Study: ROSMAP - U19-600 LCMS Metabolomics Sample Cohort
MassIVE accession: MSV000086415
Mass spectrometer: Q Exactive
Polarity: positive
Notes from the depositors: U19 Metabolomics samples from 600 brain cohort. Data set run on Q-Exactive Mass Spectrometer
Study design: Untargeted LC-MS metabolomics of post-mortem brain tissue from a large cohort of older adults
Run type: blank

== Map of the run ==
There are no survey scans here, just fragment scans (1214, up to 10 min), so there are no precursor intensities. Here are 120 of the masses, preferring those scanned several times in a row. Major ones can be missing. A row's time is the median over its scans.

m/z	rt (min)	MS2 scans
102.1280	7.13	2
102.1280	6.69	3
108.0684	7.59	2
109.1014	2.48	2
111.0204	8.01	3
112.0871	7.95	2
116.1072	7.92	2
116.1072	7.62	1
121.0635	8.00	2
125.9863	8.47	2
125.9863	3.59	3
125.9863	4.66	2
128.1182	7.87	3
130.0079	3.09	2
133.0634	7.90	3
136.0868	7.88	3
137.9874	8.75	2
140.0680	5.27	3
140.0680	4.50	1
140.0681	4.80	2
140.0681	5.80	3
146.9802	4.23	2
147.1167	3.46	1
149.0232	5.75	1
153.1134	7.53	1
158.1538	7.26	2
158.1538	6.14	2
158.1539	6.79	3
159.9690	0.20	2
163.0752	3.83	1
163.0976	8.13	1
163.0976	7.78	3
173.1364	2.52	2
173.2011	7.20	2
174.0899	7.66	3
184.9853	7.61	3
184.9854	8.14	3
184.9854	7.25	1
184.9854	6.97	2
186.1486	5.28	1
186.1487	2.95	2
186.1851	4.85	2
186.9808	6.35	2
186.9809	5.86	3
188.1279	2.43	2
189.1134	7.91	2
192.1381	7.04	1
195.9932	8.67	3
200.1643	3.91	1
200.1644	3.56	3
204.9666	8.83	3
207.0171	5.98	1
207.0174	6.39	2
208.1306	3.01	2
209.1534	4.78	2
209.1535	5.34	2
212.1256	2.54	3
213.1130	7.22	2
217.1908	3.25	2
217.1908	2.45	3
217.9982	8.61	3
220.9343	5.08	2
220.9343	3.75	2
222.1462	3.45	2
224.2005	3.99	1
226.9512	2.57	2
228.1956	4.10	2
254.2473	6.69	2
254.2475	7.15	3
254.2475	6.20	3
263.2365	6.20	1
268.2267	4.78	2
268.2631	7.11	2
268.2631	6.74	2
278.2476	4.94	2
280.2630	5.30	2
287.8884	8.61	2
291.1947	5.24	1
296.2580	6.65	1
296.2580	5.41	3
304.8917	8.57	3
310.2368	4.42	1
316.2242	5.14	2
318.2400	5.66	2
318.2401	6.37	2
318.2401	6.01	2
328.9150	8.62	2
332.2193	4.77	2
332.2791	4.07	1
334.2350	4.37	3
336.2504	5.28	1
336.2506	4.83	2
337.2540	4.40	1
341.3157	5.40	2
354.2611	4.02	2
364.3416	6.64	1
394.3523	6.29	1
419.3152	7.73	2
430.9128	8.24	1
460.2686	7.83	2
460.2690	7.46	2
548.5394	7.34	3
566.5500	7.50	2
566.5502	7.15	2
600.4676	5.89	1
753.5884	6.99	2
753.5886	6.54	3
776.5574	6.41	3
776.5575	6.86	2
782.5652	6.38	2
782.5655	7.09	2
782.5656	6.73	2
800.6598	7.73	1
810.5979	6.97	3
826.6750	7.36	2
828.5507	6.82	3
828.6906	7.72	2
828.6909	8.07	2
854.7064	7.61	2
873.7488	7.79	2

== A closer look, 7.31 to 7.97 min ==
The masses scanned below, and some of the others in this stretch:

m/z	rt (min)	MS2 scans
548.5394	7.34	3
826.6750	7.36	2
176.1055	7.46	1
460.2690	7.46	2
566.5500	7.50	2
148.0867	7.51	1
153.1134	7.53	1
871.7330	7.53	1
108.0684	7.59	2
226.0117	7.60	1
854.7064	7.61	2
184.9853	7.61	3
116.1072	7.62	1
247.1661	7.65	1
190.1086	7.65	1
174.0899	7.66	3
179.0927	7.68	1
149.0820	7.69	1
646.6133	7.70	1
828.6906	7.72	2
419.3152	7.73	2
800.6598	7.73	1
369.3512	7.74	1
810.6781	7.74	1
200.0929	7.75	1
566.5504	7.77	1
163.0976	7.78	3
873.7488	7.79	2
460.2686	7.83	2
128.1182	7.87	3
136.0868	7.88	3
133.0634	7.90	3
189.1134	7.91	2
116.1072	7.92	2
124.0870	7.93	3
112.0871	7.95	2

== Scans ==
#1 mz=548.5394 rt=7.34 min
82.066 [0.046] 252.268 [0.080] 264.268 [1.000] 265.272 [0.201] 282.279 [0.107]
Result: The fragments point to ceramide: Cer 18:1;O2/18:0, C36H71NO3, [M+H-H2O]+.
Peaks:
  m/z 82.066 C5H8N+
  m/z 252.268 C17H34N+
  m/z 264.268 C18H34N+
  m/z 282.279 C18H36NO+

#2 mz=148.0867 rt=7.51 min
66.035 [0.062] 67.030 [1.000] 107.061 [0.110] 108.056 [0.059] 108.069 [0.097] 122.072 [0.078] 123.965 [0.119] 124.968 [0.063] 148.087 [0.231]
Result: The ion is C8H10N3+.
Candidates for C8H9N3 [M+H]+, with the chance of each:
  5,7-dimethylimidazo[1,2-a]pyrimidine, Cc1cc(C)n2ccnc2n1, p=0.19
  something else, p=0.81
Peaks:
  m/z 66.035 C4H4N+ (C4H6N2 lost)
  m/z 67.030 C3H3N2+ (C5H7N lost)
  m/z 107.061 C6H7N2+ (C2H3N lost)
  m/z 108.056 C5H6N3+ (C3H4 lost)
  m/z 122.072 C6H8N3+ (C2H2 lost)
  m/z 148.087 precursor

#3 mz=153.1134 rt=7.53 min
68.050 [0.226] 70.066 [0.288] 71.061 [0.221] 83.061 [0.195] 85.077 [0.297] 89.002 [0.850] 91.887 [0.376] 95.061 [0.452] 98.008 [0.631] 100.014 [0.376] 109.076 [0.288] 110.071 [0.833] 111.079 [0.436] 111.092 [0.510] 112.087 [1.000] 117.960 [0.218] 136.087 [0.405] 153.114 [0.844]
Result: The ion is C7H13N4+.
Peaks:
  m/z 68.050 C4H6N+ (C3H7N3 lost)
  m/z 70.066 C4H8N+ (C3H5N3 lost)
  m/z 71.061 C3H7N2+ (C4H6N2 lost)
  m/z 83.061 C4H7N2+ (C3H6N2 lost)
  m/z 85.077 C4H9N2+ (C3H4N2 lost)
  m/z 95.061 C5H7N2+ (C2H6N2 lost)
  m/z 109.076 C6H9N2+ (CH4N2 lost)
  m/z 110.071 C5H8N3+ (C2H5N lost)
  m/z 111.092 C6H11N2+ (CH2N2 lost)
  m/z 112.087 C5H10N3+ (C2H3N lost)
  m/z 136.087 C7H10N3+ (NH3 lost)
  m/z 153.114 precursor

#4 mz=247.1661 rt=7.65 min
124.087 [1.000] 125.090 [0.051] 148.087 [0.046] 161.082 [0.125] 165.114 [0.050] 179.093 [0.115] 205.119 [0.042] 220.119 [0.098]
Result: The ion is C12H19N6+.
Peaks:
  m/z 124.087 C6H10N3+ (C6H9N3 lost)
  m/z 148.087 C8H10N3+ (C4H9N3 lost)
  m/z 161.082 C8H9N4+ (C4H10N2 lost)
  m/z 165.114 C8H13N4+ (C4H6N2 lost)
  m/z 205.119 C9H13N6+ (C3H6 lost)

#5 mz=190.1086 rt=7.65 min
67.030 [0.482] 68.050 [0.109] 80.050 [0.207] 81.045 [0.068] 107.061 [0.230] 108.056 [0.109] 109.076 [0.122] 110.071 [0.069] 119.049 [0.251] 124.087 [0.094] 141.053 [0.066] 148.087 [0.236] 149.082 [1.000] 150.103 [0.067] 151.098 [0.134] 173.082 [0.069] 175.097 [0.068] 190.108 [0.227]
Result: The ion is C9H12N5+.
Peaks:
  m/z 67.030 C3H3N2+ (C6H9N3 lost)
  m/z 68.050 C4H6N+ (C5H6N4 lost)
  m/z 80.050 C5H6N+ (C4H6N4 lost)
  m/z 81.045 C4H5N2+ (C5H7N3 lost)
  m/z 107.061 C6H7N2+ (C3H5N3 lost)
  m/z 108.056 C5H6N3+ (C4H6N2 lost)
  m/z 109.076 C6H9N2+ (C3H3N3 lost)
  m/z 110.071 C5H8N3+ (C4H4N2 lost)
  m/z 124.087 C6H10N3+ (C3H2N2 lost)
  m/z 148.087 C8H10N3+ (CH2N2 lost)
  m/z 149.082 C7H9N4+ (C2H3N lost)
  m/z 150.103 C8H12N3+ (CN2 lost)
  m/z 151.098 C7H11N4+ (C2HN lost)
  m/z 173.082 C9H9N4+ (NH3 lost)
  m/z 190.108 precursor

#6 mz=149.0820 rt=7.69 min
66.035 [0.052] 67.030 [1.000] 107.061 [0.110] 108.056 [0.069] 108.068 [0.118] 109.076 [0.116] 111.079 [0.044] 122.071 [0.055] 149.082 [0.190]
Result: The ion is C7H9N4+.
Peaks:
  m/z 66.035 C4H4N+ (C3H5N3 lost)
  m/z 67.030 C3H3N2+ (C4H6N2 lost)
  m/z 107.061 C6H7N2+ (CH2N2 lost)
  m/z 108.056 C5H6N3+ (C2H3N lost)
  m/z 108.068 C6H8N2+•
  m/z 109.076 C6H9N2+ (CN2 lost)
  m/z 122.071 C6H8N3+ (HCN lost)
  m/z 149.082 precursor

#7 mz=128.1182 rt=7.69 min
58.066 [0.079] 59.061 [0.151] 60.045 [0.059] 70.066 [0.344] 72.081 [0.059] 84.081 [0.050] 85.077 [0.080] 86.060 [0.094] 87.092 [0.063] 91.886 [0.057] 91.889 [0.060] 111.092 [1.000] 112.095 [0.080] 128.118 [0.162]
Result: The ion is C6H14N3+.
Candidates for C6H13N3 [M+H]+, with the chance of each:
  2-(2-methyl-4,5-dihydroimidazol-1-yl)ethanamine, CC1=NCCN1CCN, p=0.10
  something else, p=0.90
Peaks:
  m/z 58.066 C3H8N+ (C3H6N2 lost)
  m/z 59.061 C2H7N2+ (C4H7N lost)
  m/z 70.066 C4H8N+ (C2H6N2 lost)
  m/z 72.081 C4H10N+ (C2H4N2 lost)
  m/z 84.081 C5H10N+ (CH4N2 lost)
  m/z 85.077 C4H9N2+ (C2H5N lost)
  m/z 87.092 C4H11N2+ (C2H3N lost)
  m/z 111.092 C6H11N2+ (NH3 lost)
  m/z 128.118 precursor

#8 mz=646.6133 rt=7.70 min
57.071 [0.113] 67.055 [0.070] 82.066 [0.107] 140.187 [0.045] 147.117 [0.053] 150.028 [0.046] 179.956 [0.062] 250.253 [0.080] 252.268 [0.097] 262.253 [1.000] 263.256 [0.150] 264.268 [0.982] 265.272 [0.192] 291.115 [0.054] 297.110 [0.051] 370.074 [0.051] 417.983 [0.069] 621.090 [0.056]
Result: Likely formula C42H79NO3 ([M+H]+, ion C42H80NO3+). Class: Sphingolipids.
Peaks:
  m/z 57.071 C4H9+
  m/z 67.055 C5H7+
  m/z 82.066 C5H8N+
  m/z 147.117 C11H15+
  m/z 250.253 C17H32N+
  m/z 252.268 C17H34N+
  m/z 262.253 C18H32N+
  m/z 264.268 C18H34N+

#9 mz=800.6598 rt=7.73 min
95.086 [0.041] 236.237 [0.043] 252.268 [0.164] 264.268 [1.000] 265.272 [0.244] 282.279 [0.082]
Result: Lipid HexCer 40:1;O3 (C46H89NO9, [M+H]+); chains and positions are not fixed.
Peaks:
  m/z 95.086 C7H11+
  m/z 236.237 C16H30N+
  m/z 252.268 C17H34N+
  m/z 264.268 C18H34N+
  m/z 282.279 C18H36NO+

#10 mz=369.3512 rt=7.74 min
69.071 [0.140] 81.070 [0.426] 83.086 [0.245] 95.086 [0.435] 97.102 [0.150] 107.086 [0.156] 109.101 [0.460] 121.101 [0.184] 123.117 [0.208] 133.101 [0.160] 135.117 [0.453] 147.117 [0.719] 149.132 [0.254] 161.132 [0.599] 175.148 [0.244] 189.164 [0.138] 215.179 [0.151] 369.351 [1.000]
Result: The ion is C27H45+. Class: Steroids and steroid derivatives.
Peaks:
  m/z 69.071 C5H9+
  m/z 81.070 C6H9+
  m/z 83.086 C6H11+
  m/z 95.086 C7H11+
  m/z 97.102 C7H13+
  m/z 107.086 C8H11+
  m/z 109.101 C8H13+
  m/z 121.101 C9H13+
  m/z 123.117 C9H15+
  m/z 133.101 C10H13+
  m/z 135.117 C10H15+
  m/z 147.117 C11H15+
  m/z 149.132 C11H17+
  m/z 161.132 C12H17+
  m/z 175.148 C13H19+ (C14H26 lost)
  m/z 189.164 C14H21+ (C13H24 lost)
  m/z 215.179 C16H23+ (C11H22 lost)
  m/z 369.351 precursor

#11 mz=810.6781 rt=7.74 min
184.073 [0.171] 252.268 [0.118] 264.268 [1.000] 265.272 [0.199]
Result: Fragments are those of a hexosylceramide. Mass fits HexCer 18:1;O2/24:1, C48H91NO8, as [M+H]+.
Peaks:
  m/z 252.268 C17H34N+
  m/z 264.268 C18H34N+

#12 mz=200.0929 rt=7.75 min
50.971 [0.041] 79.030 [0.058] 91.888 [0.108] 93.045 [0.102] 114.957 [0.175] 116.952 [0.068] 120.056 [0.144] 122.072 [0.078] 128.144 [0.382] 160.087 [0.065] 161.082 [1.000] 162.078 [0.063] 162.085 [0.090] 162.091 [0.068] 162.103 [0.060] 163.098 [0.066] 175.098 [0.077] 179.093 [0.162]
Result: The ion is C10H10N5+. This ion alone may not settle the call.
Peaks:
  m/z 79.030 C4H3N2+ (C6H7N3 lost)
  m/z 93.045 C5H5N2+ (C5H5N3 lost)
  m/z 120.056 C6H6N3+ (C4H4N2 lost)
  m/z 122.072 C6H8N3+ (C4H2N2 lost)
  m/z 160.087 C9H10N3+ (CN2 lost)
  m/z 161.082 C8H9N4+ (C2HN lost)
  m/z 162.078 C7H8N5+ (C3H2 lost)

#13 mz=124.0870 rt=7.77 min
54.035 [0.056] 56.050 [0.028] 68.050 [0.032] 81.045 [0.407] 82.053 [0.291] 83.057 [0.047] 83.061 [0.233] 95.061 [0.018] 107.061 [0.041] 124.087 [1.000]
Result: The ion is C6H10N3+.
Peaks:
  m/z 54.035 C3H4N+ (C3H6N2 lost)
  m/z 56.050 C3H6N+ (C3H4N2 lost)
  m/z 68.050 C4H6N+ (C2H4N2 lost)
  m/z 81.045 C4H5N2+ (C2H5N lost)
  m/z 83.061 C4H7N2+ (C2H3N lost)
  m/z 95.061 C5H7N2+ (CH3N lost)
  m/z 107.061 C6H7N2+ (NH3 lost)
  m/z 124.087 precursor

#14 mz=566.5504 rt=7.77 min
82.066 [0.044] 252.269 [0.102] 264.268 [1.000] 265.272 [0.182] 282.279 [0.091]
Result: Lipid: Cer 18:1;O2/18:0 (C36H71NO3, [M+H]+).
Peaks:
  m/z 82.066 C5H8N+
  m/z 252.269 C17H34N+
  m/z 264.268 C18H34N+
  m/z 282.279 C18H36NO+

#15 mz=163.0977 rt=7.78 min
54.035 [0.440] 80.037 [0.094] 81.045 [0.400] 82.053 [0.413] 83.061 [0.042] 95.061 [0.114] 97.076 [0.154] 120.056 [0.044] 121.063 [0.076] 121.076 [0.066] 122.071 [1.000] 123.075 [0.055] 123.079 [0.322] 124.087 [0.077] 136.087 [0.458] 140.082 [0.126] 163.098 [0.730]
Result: The ion is C8H11N4+.
Peaks:
  m/z 54.035 C3H4N+ (C5H7N3 lost)
  m/z 81.045 C4H5N2+ (C4H6N2 lost)
  m/z 83.061 C4H7N2+ (C4H4N2 lost)
  m/z 95.061 C5H7N2+ (C3H4N2 lost)
  m/z 97.076 C5H9N2+ (C3H2N2 lost)
  m/z 120.056 C6H6N3+ (C2H5N lost)
  m/z 121.076 C7H9N2+ (CH2N2 lost)
  m/z 122.071 C6H8N3+ (C2H3N lost)
  m/z 123.079 C6H9N3+•
  m/z 124.087 C6H10N3+ (C2HN lost)
  m/z 136.087 C7H10N3+ (HCN lost)
  m/z 163.098 precursor

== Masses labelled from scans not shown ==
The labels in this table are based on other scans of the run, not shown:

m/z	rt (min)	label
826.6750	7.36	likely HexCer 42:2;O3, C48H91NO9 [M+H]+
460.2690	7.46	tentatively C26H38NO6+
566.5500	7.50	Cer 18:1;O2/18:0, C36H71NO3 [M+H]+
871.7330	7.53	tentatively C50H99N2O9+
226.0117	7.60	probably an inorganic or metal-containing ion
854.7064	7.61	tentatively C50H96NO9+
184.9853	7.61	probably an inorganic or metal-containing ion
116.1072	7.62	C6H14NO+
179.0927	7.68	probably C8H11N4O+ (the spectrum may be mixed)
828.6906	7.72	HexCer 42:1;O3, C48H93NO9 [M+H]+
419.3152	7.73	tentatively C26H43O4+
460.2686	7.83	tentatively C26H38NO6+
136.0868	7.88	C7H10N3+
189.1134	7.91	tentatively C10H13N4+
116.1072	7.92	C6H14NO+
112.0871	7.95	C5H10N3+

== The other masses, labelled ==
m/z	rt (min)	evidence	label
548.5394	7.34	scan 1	Cer 18:1;O2/18:0, C36H71NO3 [M+H-H2O]+
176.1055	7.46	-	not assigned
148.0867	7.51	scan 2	C8H10N3+
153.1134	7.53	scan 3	C7H13N4+
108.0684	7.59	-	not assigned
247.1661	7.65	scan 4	C12H19N6+
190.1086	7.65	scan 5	C9H12N5+
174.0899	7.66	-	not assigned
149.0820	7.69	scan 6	C7H9N4+
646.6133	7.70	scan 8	probably C42H79NO3 [M+H]+
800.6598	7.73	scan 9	HexCer 40:1;O3, C46H89NO9 [M+H]+
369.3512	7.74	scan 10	C27H45+
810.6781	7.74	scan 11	HexCer 18:1;O2/24:1, C48H91NO8 [M+H]+
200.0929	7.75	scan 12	probably C10H10N5+
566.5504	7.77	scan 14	Cer 18:1;O2/18:0, C36H71NO3 [M+H]+
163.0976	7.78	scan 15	C8H11N4+
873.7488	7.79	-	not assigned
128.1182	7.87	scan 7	C6H14N3+
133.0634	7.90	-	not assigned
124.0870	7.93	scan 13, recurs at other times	C6H10N3+ (perhaps background, or a peak's tail)